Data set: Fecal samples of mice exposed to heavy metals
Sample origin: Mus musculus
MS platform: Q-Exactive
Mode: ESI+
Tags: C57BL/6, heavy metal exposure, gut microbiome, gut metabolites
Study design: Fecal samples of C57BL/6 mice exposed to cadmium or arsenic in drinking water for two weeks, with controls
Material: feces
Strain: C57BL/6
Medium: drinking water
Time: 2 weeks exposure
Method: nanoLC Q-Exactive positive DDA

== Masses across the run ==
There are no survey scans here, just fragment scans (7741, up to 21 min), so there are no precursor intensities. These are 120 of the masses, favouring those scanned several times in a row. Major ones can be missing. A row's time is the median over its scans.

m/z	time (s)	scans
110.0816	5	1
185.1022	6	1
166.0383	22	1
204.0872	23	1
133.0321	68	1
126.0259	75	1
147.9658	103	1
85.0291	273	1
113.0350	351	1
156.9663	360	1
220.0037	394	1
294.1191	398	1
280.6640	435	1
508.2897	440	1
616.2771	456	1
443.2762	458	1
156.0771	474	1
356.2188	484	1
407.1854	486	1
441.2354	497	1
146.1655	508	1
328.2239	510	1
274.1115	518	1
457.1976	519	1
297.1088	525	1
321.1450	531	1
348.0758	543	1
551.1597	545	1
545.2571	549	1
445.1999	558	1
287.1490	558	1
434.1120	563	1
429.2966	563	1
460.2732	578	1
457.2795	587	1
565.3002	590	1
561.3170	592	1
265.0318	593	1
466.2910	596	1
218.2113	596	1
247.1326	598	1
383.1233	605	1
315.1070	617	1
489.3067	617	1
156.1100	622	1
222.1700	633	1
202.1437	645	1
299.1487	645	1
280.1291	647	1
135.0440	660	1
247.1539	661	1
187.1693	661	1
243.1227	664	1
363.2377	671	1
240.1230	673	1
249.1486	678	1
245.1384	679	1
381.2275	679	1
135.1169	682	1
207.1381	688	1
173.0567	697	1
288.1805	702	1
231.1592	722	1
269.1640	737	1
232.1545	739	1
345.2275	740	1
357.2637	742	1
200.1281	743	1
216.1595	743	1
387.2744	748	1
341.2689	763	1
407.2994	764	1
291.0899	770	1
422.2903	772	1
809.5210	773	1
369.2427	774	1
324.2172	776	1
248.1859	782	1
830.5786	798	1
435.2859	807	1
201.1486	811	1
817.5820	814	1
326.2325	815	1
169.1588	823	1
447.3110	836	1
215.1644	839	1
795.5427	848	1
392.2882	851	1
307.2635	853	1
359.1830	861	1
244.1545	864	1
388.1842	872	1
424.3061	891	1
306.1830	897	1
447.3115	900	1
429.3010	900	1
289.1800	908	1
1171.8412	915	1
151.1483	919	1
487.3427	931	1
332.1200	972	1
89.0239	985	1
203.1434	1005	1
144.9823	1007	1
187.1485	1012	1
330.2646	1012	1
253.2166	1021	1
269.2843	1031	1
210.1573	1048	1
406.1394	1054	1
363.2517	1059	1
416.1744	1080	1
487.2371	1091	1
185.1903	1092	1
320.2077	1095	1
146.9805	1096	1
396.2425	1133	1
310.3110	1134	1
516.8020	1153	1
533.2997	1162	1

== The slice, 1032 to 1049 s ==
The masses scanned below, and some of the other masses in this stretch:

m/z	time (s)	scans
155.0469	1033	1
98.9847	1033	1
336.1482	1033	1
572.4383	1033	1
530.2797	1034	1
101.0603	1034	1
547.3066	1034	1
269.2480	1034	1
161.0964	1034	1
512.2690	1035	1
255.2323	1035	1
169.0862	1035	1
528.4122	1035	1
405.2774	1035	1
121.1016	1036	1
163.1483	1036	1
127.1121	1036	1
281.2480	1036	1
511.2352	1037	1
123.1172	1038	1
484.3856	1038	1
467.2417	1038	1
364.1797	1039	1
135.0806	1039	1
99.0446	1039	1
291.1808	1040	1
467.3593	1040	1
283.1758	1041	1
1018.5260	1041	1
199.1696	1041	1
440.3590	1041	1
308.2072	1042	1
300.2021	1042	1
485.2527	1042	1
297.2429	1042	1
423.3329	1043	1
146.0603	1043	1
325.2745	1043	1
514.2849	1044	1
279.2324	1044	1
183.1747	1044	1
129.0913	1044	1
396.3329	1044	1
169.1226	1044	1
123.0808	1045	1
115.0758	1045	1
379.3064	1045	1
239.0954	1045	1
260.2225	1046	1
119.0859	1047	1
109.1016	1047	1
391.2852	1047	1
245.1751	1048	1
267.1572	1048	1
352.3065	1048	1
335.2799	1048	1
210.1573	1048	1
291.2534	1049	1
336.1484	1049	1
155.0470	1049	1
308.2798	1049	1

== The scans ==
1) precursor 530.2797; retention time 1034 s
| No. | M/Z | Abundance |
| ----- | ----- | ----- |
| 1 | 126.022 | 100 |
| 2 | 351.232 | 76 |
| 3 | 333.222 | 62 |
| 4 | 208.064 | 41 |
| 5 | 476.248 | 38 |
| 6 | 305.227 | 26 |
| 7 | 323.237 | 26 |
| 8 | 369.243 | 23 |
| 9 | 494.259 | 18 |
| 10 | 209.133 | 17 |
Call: Assigned ions: 351.232 C24H31O2+, 333.222 C24H29O+, 208.064 C7H14NO4S+, 126.022 C2H8NO3S+. Ion C26H44NO8S+, likely [M+H]+ of C26H43NO8S; structure open. Likely class: Steroids and steroid derivatives.
Candidates for C26H43NO8S [M+H]+, with the chance of each:
CC(C=CC(=O)NCCS(=O)(=O)O)C1CCC2C3C(O)C(O)C4CC(O)CCC4(C)C3CC(O)C12C, p=27%
CC(C=CC(=O)NCCS(=O)(=O)O)C1CCC2C3C(O)C(O)C4CC(O)C(O)CC4(C)C3CCC12C (in silico), p=3%
not listed, p=70%

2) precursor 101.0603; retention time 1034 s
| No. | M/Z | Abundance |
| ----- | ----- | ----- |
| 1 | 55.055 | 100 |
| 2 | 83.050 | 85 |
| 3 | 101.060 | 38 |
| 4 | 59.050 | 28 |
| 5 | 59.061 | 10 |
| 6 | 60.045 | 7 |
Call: Fragments: 83.050 C5H7O+, 59.050 C3H7O+, 55.055 C4H7+. The ion is C5H9O2+. Likely class: Lactones.

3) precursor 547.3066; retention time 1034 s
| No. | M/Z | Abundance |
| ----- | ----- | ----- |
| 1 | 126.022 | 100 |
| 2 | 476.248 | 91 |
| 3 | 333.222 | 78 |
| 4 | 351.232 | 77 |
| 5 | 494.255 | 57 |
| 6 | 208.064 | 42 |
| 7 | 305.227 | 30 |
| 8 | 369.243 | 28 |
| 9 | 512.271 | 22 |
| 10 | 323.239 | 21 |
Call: Fragment formulas: 512.271 C26H42NO7S+, 476.248 C26H38NO5S+, 126.022 C2H8NO3S+. Ion C26H47N2O8S+, likely [M+NH4]+ of C26H43NO8S; structure open. Likely class: Steroids and steroid derivatives.

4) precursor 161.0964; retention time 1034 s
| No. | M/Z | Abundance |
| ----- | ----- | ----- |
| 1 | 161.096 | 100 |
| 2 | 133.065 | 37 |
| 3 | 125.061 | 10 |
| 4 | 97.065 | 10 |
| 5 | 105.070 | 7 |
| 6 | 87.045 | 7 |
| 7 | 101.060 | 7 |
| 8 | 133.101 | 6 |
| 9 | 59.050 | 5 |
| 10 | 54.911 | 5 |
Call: Assigned ions: 133.101 C10H13+, 133.065 C9H9O+, 105.070 C8H9+, 97.065 C6H9O+. The ion is C11H13O+.
Candidates for C11H14O2 [M+H-H2O]+, with the chance of each:
Ethyl 3-phenylpropionate, CCOC(=O)CCc1ccccc1, p=35%
not listed, p=65%

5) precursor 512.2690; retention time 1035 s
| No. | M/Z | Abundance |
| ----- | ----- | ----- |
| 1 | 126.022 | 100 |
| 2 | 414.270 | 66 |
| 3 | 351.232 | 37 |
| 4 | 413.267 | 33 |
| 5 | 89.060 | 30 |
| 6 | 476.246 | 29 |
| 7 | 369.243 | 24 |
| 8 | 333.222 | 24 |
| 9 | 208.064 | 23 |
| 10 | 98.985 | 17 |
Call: Elutes with scan 3, and together they fit one molecule, C26H43NO8S, as [M+NH4]+ there and [M+H-H2O]+ here. That would make the ion C26H42NO7S+.

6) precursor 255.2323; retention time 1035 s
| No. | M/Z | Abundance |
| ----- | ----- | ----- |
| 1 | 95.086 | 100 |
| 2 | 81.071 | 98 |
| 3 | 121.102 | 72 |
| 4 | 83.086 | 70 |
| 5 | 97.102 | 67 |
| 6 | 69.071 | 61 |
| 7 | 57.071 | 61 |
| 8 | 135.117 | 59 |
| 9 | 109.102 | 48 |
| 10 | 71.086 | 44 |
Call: Assigned product ions: 95.086 C7H11+, 81.071 C6H9+. The ion is C16H31O2+.

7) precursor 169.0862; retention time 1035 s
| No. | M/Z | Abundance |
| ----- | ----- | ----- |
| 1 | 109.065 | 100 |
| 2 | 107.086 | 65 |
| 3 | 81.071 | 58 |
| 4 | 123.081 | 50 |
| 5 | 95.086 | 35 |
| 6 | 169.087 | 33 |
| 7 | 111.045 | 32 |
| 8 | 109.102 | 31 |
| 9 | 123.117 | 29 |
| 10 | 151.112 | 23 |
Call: Assigned product ions: 123.081 C8H11O+, 111.045 C6H7O2+, 109.065 C7H9O+, 107.086 C8H11+, 95.086 C7H11+, 81.071 C6H9+. Ion C9H13O3+, likely [M+H]+ of C9H12O3; structure open.

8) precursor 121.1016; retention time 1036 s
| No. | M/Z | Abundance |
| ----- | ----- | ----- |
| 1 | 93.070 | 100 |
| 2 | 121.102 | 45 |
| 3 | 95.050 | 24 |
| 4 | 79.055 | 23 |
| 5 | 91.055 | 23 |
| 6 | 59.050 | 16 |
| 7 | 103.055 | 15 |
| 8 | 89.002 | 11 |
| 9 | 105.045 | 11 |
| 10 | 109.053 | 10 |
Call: Fragments: 93.070 C7H9+, 91.055 C7H7+, 79.055 C6H7+. The ion is C9H13+.
Candidates for C9H14O [M+H-H2O]+, with the chance of each:
2-methylocta-3,5,7-trien-2-ol, C=CC=CC=CC(C)(C)O, p=12%
nona-3,5,7-trien-2-ol, CC=CC=CC=CC(C)O, p=9%
2,6-dimethylhept-5-en-3-yn-2-ol, CC(C)=CC#CC(C)(C)O, p=4%
not listed, p=75%

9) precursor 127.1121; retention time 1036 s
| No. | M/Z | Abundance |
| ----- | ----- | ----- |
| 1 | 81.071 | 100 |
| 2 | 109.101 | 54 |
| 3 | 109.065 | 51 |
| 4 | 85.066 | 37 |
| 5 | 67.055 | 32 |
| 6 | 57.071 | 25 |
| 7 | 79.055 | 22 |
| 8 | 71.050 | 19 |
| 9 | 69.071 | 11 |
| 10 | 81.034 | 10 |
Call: Fragments: 109.101 C8H13+, 85.066 C5H9O+, 81.071 C6H9+, 79.055 C6H7+, 67.055 C5H7+, 57.071 C4H9+. Ion C8H15O+, likely [M+H]+ of C8H14O; structure open.

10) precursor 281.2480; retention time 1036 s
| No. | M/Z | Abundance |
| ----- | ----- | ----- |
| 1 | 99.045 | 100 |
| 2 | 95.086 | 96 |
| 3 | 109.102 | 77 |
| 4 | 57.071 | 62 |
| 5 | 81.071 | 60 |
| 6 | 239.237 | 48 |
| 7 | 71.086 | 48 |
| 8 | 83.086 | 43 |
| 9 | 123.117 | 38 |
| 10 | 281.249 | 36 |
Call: The ion is C18H33O2+.

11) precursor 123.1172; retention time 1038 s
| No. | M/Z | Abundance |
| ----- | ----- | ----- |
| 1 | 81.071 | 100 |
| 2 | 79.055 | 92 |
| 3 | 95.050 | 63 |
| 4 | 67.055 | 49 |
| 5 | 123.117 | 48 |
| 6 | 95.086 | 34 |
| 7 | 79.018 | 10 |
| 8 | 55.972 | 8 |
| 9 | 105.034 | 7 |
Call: Peaks explained: 81.071 C6H9+, 79.055 C6H7+. The ion is C9H15+.

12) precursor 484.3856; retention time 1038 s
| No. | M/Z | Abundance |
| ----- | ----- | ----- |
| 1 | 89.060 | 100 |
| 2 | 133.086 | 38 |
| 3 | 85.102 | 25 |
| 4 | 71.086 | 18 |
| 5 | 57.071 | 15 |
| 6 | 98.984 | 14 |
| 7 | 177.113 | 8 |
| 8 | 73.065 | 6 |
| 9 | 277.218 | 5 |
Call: Assigned ions: 133.086 C6H13O3+, 89.060 C4H9O2+. [M+NH4]+ of C24H50O8; a weak lead is CCCCCCCCCCOCCOCCOCCOCCOCCOCCOCCO or something close to it. Likely class: Organooxygen compounds.

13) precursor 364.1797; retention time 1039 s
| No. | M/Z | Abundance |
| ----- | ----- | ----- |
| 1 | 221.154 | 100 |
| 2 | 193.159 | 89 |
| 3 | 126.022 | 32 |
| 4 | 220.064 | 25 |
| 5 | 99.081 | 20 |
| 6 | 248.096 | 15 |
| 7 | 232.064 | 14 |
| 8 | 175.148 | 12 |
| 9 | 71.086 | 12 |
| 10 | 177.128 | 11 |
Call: Assigned product ions: 221.154 C14H21O2+, 220.064 C8H14NO4S+, 193.159 C13H21O+, 126.022 C2H8NO3S+. Ion C16H30NO6S+, likely [M+H]+ of C16H29NO6S; structure open. Likely class: Fatty Acyls.
Candidates for C16H29NO6S [M+H]+, with the chance of each:
CCCCCC(=O)CCC(=O)CCCCC(=O)NCCS(=O)(=O)O (in silico), p=15%
CCCCCC(=O)CCCC(=O)CCCC(=O)NCCS(=O)(=O)O (in silico), p=3%
not listed, p=82%

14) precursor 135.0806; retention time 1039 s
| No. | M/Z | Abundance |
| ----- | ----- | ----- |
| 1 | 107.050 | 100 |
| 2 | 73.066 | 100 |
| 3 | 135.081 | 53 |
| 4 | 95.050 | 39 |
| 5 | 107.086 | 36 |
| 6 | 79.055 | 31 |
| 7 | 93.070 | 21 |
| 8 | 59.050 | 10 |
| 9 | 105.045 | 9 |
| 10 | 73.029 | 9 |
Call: The ion is C9H11O+.

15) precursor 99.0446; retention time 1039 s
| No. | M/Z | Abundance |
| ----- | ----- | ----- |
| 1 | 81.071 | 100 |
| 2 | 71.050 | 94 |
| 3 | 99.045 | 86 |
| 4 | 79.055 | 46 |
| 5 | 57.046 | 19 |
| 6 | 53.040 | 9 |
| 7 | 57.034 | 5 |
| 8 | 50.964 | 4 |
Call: Precursor loses CO to 71.050. The ion is C5H7O2+. This scan alone may not settle the call.

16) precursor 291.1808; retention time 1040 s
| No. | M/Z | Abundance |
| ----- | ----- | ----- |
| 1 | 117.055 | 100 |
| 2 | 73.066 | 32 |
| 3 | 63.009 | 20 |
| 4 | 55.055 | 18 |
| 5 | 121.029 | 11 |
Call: Peaks explained: 117.055 C5H9O3+, 73.066 C4H9O+. Ion C14H27O6+, likely [M+H]+ of C14H26O6; structure open.
Candidates for C14H26O6 [M+H]+, with the chance of each:
CC(OC(=O)OC(C)(C)C)C(C)OC(=O)OC(C)(C)C, p=8%
CC(C)COC(=O)OC(C)C(C)OC(=O)OCC(C)C, p=4%
butan-2-yl 3-butan-2-yloxycarbonyloxybutan-2-yl carbonate, CCC(C)OC(=O)OC(C)C(C)OC(=O)OC(C)CC, p=4%
not listed, p=84%

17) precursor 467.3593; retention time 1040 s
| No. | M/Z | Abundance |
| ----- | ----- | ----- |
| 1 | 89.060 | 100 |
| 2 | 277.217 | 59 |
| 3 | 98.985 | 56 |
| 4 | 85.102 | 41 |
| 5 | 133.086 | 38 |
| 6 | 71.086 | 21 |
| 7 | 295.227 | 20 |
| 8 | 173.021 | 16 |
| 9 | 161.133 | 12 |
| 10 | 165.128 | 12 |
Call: Elutes with scan 12, and the two masses fit one molecule, C24H50O8, as [M+NH4]+ there and [M+H]+ here. The ion is then C24H51O8+.

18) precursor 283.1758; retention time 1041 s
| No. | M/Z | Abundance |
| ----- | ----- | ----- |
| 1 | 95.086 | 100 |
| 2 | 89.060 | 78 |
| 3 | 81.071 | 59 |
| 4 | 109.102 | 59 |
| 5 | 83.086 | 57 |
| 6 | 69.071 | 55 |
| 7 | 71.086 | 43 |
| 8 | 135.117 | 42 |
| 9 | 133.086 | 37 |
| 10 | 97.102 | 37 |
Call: Fragments: 109.102 C8H13+, 95.086 C7H11+, 89.060 C4H9O2+, 83.086 C6H11+, 81.071 C6H9+, 69.071 C5H9+. Ion C12H27O7+, likely [M+H]+ of C12H26O7; structure open.
Candidates for C12H26O7 [M+H]+, with the chance of each:
Hexaethylene glycol, OCCOCCOCCOCCOCCOCCO, p=29%
not listed, p=71%

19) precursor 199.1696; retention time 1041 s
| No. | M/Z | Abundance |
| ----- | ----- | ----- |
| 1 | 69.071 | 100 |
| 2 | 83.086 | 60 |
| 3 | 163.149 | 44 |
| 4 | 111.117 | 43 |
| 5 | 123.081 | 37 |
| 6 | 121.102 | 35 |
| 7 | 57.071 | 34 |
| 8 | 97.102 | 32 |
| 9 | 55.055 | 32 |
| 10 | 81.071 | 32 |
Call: Fragments: 83.086 C6H11+, 69.071 C5H9+. Ion C12H23O2+, likely [M+H]+ of C12H22O2; structure open.
Candidates for C12H22O2 [M+H]+, with the chance of each:
5-Dodecanolide, CCCCCCCC1CCCC(=O)O1, p=6%
oct-7-enyl 2-methylpropanoate, C=CCCCCCCOC(=O)C(C)C, p=4%
not listed, p=90%

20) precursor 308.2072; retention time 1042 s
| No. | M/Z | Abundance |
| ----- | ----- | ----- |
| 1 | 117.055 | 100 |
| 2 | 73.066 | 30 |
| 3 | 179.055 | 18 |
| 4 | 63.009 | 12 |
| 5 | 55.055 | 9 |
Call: Elutes with scan 16, and the two masses fit one molecule, C14H26O6, as [M+H]+ there and [M+NH4]+ here. So this ion is probably C14H30NO6+.
Candidates for C14H26O6 [M+NH4]+, with the chance of each:
CC(OC(=O)OC(C)(C)C)C(C)OC(=O)OC(C)(C)C, p=11%
CC(C)(C)OC(=O)OCCCCOC(=O)OC(C)(C)C (in silico), p=8%
butan-2-yl 3-butan-2-yloxycarbonyloxybutan-2-yl carbonate, CCC(C)OC(=O)OC(C)C(C)OC(=O)OC(C)CC, p=4%
not listed, p=77%

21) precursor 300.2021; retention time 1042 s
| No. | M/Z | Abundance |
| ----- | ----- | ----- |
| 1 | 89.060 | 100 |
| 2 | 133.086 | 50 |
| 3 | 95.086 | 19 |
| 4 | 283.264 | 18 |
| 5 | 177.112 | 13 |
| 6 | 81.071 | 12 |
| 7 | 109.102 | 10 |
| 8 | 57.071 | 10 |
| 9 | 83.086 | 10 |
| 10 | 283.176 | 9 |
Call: Assigned product ions: 133.086 C6H13O3+, 109.102 C8H13+, 95.086 C7H11+, 89.060 C4H9O2+, 81.071 C6H9+, 57.071 C4H9+. Best structure, with high confidence: Hexaethylene glycol, OCCOCCOCCOCCOCCOCCO (C12H26O7, [M+NH4]+). Likely class: Organooxygen compounds.
Candidates for C12H26O7 [M+NH4]+, with the chance of each:
Hexaethylene glycol, OCCOCCOCCOCCOCCOCCO, p=90%
not listed, p=10%

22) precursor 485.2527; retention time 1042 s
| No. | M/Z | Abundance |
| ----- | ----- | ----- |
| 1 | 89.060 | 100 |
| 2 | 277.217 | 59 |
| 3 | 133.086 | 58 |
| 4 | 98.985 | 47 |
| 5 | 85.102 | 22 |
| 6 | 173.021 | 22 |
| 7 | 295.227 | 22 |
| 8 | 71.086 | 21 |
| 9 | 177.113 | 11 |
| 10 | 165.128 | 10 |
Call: Low-mass fragments fit 89.060 C4H9O2+, 85.102 C6H13+, 71.086 C5H11+. Formula candidates: C21H42O10P+, score 0.13. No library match.

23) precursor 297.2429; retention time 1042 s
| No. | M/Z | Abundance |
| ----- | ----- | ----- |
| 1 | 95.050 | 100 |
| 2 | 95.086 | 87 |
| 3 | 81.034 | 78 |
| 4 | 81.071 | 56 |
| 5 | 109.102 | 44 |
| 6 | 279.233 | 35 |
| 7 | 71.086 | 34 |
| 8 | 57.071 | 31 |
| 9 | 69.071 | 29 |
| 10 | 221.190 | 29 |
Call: Assigned ions: 95.086 C7H11+, 95.050 C6H7O+, 81.071 C6H9+, 81.034 C5H5O+. The ion is C18H33O3+.

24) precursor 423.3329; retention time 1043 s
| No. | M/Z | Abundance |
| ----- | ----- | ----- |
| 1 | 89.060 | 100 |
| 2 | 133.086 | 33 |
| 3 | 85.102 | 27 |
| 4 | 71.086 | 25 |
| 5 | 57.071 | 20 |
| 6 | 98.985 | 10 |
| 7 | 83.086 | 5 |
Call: Fragments: 133.086 C6H13O3+, 89.060 C4H9O2+, 85.102 C6H13+. [M+H]+ of C22H46O7; a weak lead is CCCCCCCCCCOCCOCCOCCOCCOCCOCCO or something close to it. Likely class: Organooxygen compounds.

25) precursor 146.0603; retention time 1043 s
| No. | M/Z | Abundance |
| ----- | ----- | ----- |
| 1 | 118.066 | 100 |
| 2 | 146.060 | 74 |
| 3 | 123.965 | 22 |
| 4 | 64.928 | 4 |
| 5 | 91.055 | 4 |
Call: Fragment formulas: 118.066 C8H8N+, 91.055 C7H7+. The ion is C9H8NO+.

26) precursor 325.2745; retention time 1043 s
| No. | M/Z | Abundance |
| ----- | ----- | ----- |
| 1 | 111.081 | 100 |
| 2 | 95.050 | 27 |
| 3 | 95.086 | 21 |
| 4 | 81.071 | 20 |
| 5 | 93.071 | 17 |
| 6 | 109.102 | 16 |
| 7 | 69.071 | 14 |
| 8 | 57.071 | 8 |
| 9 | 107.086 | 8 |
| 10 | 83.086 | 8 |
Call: Assigned product ions: 111.081 C7H11O+, 95.086 C7H11+, 95.050 C6H7O+. The ion is C20H37O3+.

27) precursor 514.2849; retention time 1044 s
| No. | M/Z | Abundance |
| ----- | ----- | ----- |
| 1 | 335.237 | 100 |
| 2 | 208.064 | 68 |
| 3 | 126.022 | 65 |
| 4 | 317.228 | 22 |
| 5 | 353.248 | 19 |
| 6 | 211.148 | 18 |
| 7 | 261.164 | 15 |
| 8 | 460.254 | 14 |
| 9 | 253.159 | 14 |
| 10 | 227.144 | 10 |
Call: Precursor loses 3 H2O to 460.254. Fragments: 335.237 C24H31O+, 208.064 C7H14NO4S+, 126.022 C2H8NO3S+. [M+H]+ of C26H43NO7S; best candidate, uncertain: 7-oxo-taurodeoxycholate, CC(CCC(=O)NCCS(=O)(=O)O)C1CCC2C3C(=O)CC4CC(O)CCC4(C)C3CC(O)C12C. Likely class: Steroids and steroid derivatives.
Candidates for C26H43NO7S [M+H]+, with the chance of each:
7-oxo-taurodeoxycholate, CC(CCC(=O)NCCS(=O)(=O)O)C1CCC2C3C(=O)CC4CC(O)CCC4(C)C3CC(O)C12C, p=52%
not listed, p=48%

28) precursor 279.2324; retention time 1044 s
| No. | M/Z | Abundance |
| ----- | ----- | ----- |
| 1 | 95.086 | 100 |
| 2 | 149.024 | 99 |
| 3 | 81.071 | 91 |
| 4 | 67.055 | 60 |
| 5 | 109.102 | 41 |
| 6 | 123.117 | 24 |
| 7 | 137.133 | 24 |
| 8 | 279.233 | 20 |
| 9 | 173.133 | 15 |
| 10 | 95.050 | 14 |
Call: Fragments: 95.086 C7H11+, 81.071 C6H9+, 67.055 C5H7+. The ion is C18H31O2+. Likely class: Fatty Acyls.

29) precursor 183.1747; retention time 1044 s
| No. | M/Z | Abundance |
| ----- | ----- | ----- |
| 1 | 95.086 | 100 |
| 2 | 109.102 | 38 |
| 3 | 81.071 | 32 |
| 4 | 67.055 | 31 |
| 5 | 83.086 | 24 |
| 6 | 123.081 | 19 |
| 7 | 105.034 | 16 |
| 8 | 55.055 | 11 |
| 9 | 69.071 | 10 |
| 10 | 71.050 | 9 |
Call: Peaks explained: 109.102 C8H13+, 95.086 C7H11+, 81.071 C6H9+. Ion C12H23O+, likely [M+H]+ of C12H22O; structure open.

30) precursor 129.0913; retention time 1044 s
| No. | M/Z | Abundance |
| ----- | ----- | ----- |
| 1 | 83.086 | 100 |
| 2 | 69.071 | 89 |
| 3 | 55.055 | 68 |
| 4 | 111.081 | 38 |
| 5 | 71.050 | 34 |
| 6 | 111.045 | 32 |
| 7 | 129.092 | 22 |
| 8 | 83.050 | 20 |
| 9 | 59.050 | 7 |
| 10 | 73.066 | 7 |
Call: Assigned product ions: 111.081 C7H11O+, 83.086 C6H11+, 83.050 C5H7O+, 71.050 C4H7O+, 69.071 C5H9+, 55.055 C4H7+. Ion C7H13O2+, likely [M+H]+ of C7H12O2; structure open.

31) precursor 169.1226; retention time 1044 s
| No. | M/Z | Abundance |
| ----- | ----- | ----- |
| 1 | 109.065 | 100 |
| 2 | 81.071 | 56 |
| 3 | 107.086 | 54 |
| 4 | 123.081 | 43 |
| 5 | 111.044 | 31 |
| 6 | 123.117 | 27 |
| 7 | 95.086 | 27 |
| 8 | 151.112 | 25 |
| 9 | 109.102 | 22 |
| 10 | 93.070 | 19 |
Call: Assigned ions: 109.065 C7H9O+, 107.086 C8H11+, 81.071 C6H9+. The ion is C10H17O2+.

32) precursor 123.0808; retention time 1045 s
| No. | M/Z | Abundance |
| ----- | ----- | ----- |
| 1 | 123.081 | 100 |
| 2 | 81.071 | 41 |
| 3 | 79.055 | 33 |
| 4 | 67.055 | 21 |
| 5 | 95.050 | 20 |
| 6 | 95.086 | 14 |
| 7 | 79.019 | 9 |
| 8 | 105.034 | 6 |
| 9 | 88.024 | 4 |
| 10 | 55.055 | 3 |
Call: Peaks explained: 81.071 C6H9+, 79.055 C6H7+, 67.055 C5H7+. Ion C8H11O+, likely [M+H]+ of C8H10O; structure open.
Candidates for C8H10O [M+H]+, with the chance of each:
4-Ethylphenol, CCc1ccc(O)cc1, p=14%
1-Phenylethanol, CC(O)c1ccccc1, p=7%
2-Ethylphenol, CCc1ccccc1O, p=4%
2-Methylbenzyl alcohol, Cc1ccccc1CO, p=3%
not listed, p=72%

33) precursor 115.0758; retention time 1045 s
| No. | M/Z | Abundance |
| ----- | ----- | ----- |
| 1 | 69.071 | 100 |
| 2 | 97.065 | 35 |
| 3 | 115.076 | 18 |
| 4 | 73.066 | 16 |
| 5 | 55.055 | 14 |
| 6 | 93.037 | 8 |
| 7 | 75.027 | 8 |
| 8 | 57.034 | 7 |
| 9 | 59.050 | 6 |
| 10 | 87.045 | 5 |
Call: Assigned product ions: 97.065 C6H9O+, 73.066 C4H9O+, 69.071 C5H9+, 59.050 C3H7O+, 57.034 C3H5O+, 55.055 C4H7+. The ion is C6H11O2+. Likely class: Lactones. May be an in-source fragment.

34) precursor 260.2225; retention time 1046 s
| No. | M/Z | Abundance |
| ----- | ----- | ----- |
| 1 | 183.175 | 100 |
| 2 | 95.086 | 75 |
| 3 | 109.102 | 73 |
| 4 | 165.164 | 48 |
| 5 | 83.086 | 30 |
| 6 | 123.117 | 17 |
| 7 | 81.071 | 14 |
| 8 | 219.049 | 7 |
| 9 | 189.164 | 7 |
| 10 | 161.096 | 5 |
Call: Fragment formulas: 183.175 C12H23O+, 109.102 C8H13+, 95.086 C7H11+. Ion C14H30NO3+, likely [M+NH4]+ of C14H26O3; structure open.

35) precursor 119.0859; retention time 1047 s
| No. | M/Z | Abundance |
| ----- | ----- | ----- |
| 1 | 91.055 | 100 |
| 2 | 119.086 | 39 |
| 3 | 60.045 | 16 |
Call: The ion is C9H11+.

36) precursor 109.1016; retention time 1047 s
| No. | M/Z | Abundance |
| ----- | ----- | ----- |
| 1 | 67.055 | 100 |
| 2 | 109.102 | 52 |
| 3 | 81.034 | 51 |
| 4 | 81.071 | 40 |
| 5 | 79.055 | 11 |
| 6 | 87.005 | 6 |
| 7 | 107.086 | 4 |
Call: Assigned product ions: 81.071 C6H9+, 67.055 C5H7+. The ion is C8H13+. May be an in-source fragment.

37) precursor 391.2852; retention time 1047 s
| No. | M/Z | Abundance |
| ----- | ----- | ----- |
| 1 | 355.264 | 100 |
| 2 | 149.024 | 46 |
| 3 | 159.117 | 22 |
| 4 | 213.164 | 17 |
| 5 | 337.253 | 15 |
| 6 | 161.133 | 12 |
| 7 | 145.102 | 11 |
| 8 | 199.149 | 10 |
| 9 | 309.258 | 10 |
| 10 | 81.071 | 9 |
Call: Precursor loses 2 H2O to 355.264. Assigned ions: 355.264 C24H35O2+, 213.164 C16H21+, 159.117 C12H15+, 149.024 C8H5O3+. Likely 12-Ketolithocholic acid, CC(CCC(=O)O)C1CCC2C3CCC4CC(O)CCC4(C)C3CC(=O)C12C or a close isomer (C24H38O4, [M+H]+). Likely class: Steroids and steroid derivatives.
Candidates for C24H38O4 [M+H]+, with the chance of each:
12-Ketolithocholic acid, CC(CCC(=O)O)C1CCC2C3CCC4CC(O)CCC4(C)C3CC(=O)C12C, p=28%
3beta-Hydroxy-11-oxo-5beta-cholan-24-oic Acid, CC(CCC(=O)O)C1CCC2C3CCC4CC(O)CCC4(C)C3C(=O)CC12C, p=12%
3alpha,7beta-Dihydroxy-5beta-chol-22-en-24-oic Acid, CC(C=CC(=O)O)C1CCC2C3C(O)CC4CC(O)CCC4(C)C3CCC12C, p=6%
7beta-Hydroxy-12-oxo-5beta-cholan-24-oic Acid, CC(CCC(=O)O)C1CCC2C3C(O)CC4CCCCC4(C)C3CC(=O)C12C, p=5%
not listed, p=49%

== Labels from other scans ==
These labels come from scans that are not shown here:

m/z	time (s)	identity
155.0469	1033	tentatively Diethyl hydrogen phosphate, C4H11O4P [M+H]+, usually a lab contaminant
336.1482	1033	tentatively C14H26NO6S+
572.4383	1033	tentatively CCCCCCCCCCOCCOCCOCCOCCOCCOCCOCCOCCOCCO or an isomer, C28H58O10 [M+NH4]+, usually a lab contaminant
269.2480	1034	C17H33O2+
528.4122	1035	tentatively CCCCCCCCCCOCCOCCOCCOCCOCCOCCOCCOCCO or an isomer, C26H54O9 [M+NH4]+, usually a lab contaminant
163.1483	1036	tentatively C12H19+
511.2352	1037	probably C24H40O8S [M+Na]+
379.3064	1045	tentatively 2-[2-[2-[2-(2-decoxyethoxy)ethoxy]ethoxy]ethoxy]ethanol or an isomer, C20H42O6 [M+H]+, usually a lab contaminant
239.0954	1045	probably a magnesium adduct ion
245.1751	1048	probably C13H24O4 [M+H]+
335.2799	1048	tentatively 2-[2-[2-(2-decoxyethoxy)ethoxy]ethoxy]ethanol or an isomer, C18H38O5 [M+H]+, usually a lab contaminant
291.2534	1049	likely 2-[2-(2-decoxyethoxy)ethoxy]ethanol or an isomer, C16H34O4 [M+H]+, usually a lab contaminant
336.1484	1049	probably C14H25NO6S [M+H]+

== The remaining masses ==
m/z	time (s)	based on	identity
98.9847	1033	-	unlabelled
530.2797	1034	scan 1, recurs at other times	probably C26H43NO8S [M+H]+ (perhaps background, or a peak's tail)
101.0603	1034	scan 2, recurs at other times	C5H9O2+ (perhaps background, or a peak's tail)
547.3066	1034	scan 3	probably C26H43NO8S [M+NH4]+
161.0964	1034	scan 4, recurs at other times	C11H13O+ (perhaps background, or a peak's tail)
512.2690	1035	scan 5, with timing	probably [M+H-H2O]+ of the molecule that gives 547.3066 (C26H43NO8S)
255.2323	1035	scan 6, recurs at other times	C16H31O2+ (perhaps background, or a peak's tail)
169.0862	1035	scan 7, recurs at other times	probably C9H12O3 [M+H]+ (perhaps background, or a peak's tail)
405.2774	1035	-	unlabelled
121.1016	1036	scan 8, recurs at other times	C9H13+ (perhaps background, or a peak's tail)
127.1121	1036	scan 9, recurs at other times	probably C8H14O [M+H]+ (perhaps background, or a peak's tail)
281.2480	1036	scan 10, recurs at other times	C18H33O2+ (perhaps background, or a peak's tail)
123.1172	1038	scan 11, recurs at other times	C9H15+ (perhaps background, or a peak's tail)
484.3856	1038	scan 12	tentatively CCCCCCCCCCOCCOCCOCCOCCOCCOCCOCCO or an isomer, C24H50O8 [M+NH4]+, usually a lab contaminant
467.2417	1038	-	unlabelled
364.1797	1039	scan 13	probably C16H29NO6S [M+H]+
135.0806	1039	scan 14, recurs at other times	C9H11O+ (perhaps background, or a peak's tail)
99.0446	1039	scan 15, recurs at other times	probably C5H7O2+ (perhaps background, or a peak's tail)
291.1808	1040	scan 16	probably C14H26O6 [M+H]+
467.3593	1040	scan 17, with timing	probably [M+H]+ of the molecule that gives 484.3856 (tentatively CCCCCCCCCCOCCOCCOCCOCCOCCOCCOCCO or an isomer), usually a lab contaminant
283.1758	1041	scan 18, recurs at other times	probably C12H26O7 [M+H]+ (perhaps background, or a peak's tail)
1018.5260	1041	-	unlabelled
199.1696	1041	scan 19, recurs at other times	probably C12H22O2 [M+H]+ (perhaps background, or a peak's tail)
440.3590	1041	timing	probably [M+NH4]+ of the molecule that gives 423.3329 (tentatively CCCCCCCCCCOCCOCCOCCOCCOCCOCCO or an isomer), usually a lab contaminant
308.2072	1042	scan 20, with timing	probably [M+NH4]+ of the molecule that gives 291.1808 (C14H26O6)
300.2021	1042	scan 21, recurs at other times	Hexaethylene glycol, C12H26O7 [M+NH4]+, usually a lab contaminant (perhaps background, or a peak's tail)
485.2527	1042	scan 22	unlabelled
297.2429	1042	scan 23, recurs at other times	C18H33O3+ (perhaps background, or a peak's tail)
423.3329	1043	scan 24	tentatively CCCCCCCCCCOCCOCCOCCOCCOCCOCCO or an isomer, C22H46O7 [M+H]+, usually a lab contaminant
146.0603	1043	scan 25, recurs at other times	C9H8NO+ (perhaps background, or a peak's tail)
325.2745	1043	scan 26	C20H37O3+
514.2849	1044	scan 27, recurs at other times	tentatively 7-oxo-taurodeoxycholate, C26H43NO7S [M+H]+ (perhaps background, or a peak's tail)
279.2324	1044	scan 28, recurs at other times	C18H31O2+ (perhaps background, or a peak's tail)
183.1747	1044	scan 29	probably C12H22O [M+H]+
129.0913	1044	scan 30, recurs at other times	probably C7H12O2 [M+H]+ (perhaps background, or a peak's tail)
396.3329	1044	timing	probably [M+NH4]+ of the molecule that gives 379.3064 (C20H42O6), usually a lab contaminant
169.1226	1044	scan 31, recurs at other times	C10H17O2+ (perhaps background, or a peak's tail)
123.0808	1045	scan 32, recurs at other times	probably C8H10O [M+H]+ (perhaps background, or a peak's tail)
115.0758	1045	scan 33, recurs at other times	C6H11O2+ (perhaps background, or a peak's tail)
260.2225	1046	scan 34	probably C14H26O3 [M+NH4]+
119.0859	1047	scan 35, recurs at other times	C9H11+ (perhaps background, or a peak's tail)
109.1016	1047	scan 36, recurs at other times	C8H13+ (perhaps background, or a peak's tail)
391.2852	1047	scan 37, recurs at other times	likely 12-Ketolithocholic acid or an isomer, C24H38O4 [M+H]+ (perhaps background, or a peak's tail)
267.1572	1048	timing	probably [M+Na]+ of the molecule that gives 245.1751 (C13H24O4)
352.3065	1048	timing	probably [M+NH4]+ of the molecule that gives 335.2799 (C18H38O5), usually a lab contaminant
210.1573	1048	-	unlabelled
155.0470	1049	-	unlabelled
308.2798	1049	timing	probably [M+NH4]+ of the molecule that gives 291.2534 (likely 2-[2-(2-decoxyethoxy)ethoxy]ethanol or an isomer), usually a lab contaminant

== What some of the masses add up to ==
- At 1034 s, 2 masses probably come from one molecule, C26H43NO8S: 547.3066 [M+NH4]+ and 512.2690 [M+H-H2O]+.
- At 1038 s, 2 masses probably come from one molecule, tentatively CCCCCCCCCCOCCOCCOCCOCCOCCOCCOCCO or an isomer (C24H50O8), usually a lab contaminant: 484.3856 [M+NH4]+ and 467.3593 [M+H]+.
- At 1040 s, 2 masses probably come from one molecule, C14H26O6: 291.1808 [M+H]+ and 308.2072 [M+NH4]+.
- At 1043 s, 2 masses probably come from one molecule, tentatively CCCCCCCCCCOCCOCCOCCOCCOCCOCCO or an isomer (C22H46O7), usually a lab contaminant: 423.3329 [M+H]+ and 440.3590 [M+NH4]+.
- At 1045 s, 2 masses probably come from one molecule, tentatively 2-[2-[2-[2-(2-decoxyethoxy)ethoxy]ethoxy]ethoxy]ethanol or an isomer (C20H42O6), usually a lab contaminant: 379.3064 [M+H]+ and 396.3329 [M+NH4]+.
- At 1048 s, 2 masses probably come from one molecule, C13H24O4: 245.1751 [M+H]+ and 267.1572 [M+Na]+.
- At 1048 s, 2 masses probably come from one molecule, tentatively 2-[2-[2-(2-decoxyethoxy)ethoxy]ethoxy]ethanol or an isomer (C18H38O5), usually a lab contaminant: 335.2799 [M+H]+ and 352.3065 [M+NH4]+.
- At 1049 s, 2 masses probably come from one molecule, likely 2-[2-(2-decoxyethoxy)ethoxy]ethanol or an isomer (C16H34O4), usually a lab contaminant: 291.2534 [M+H]+ and 308.2798 [M+NH4]+.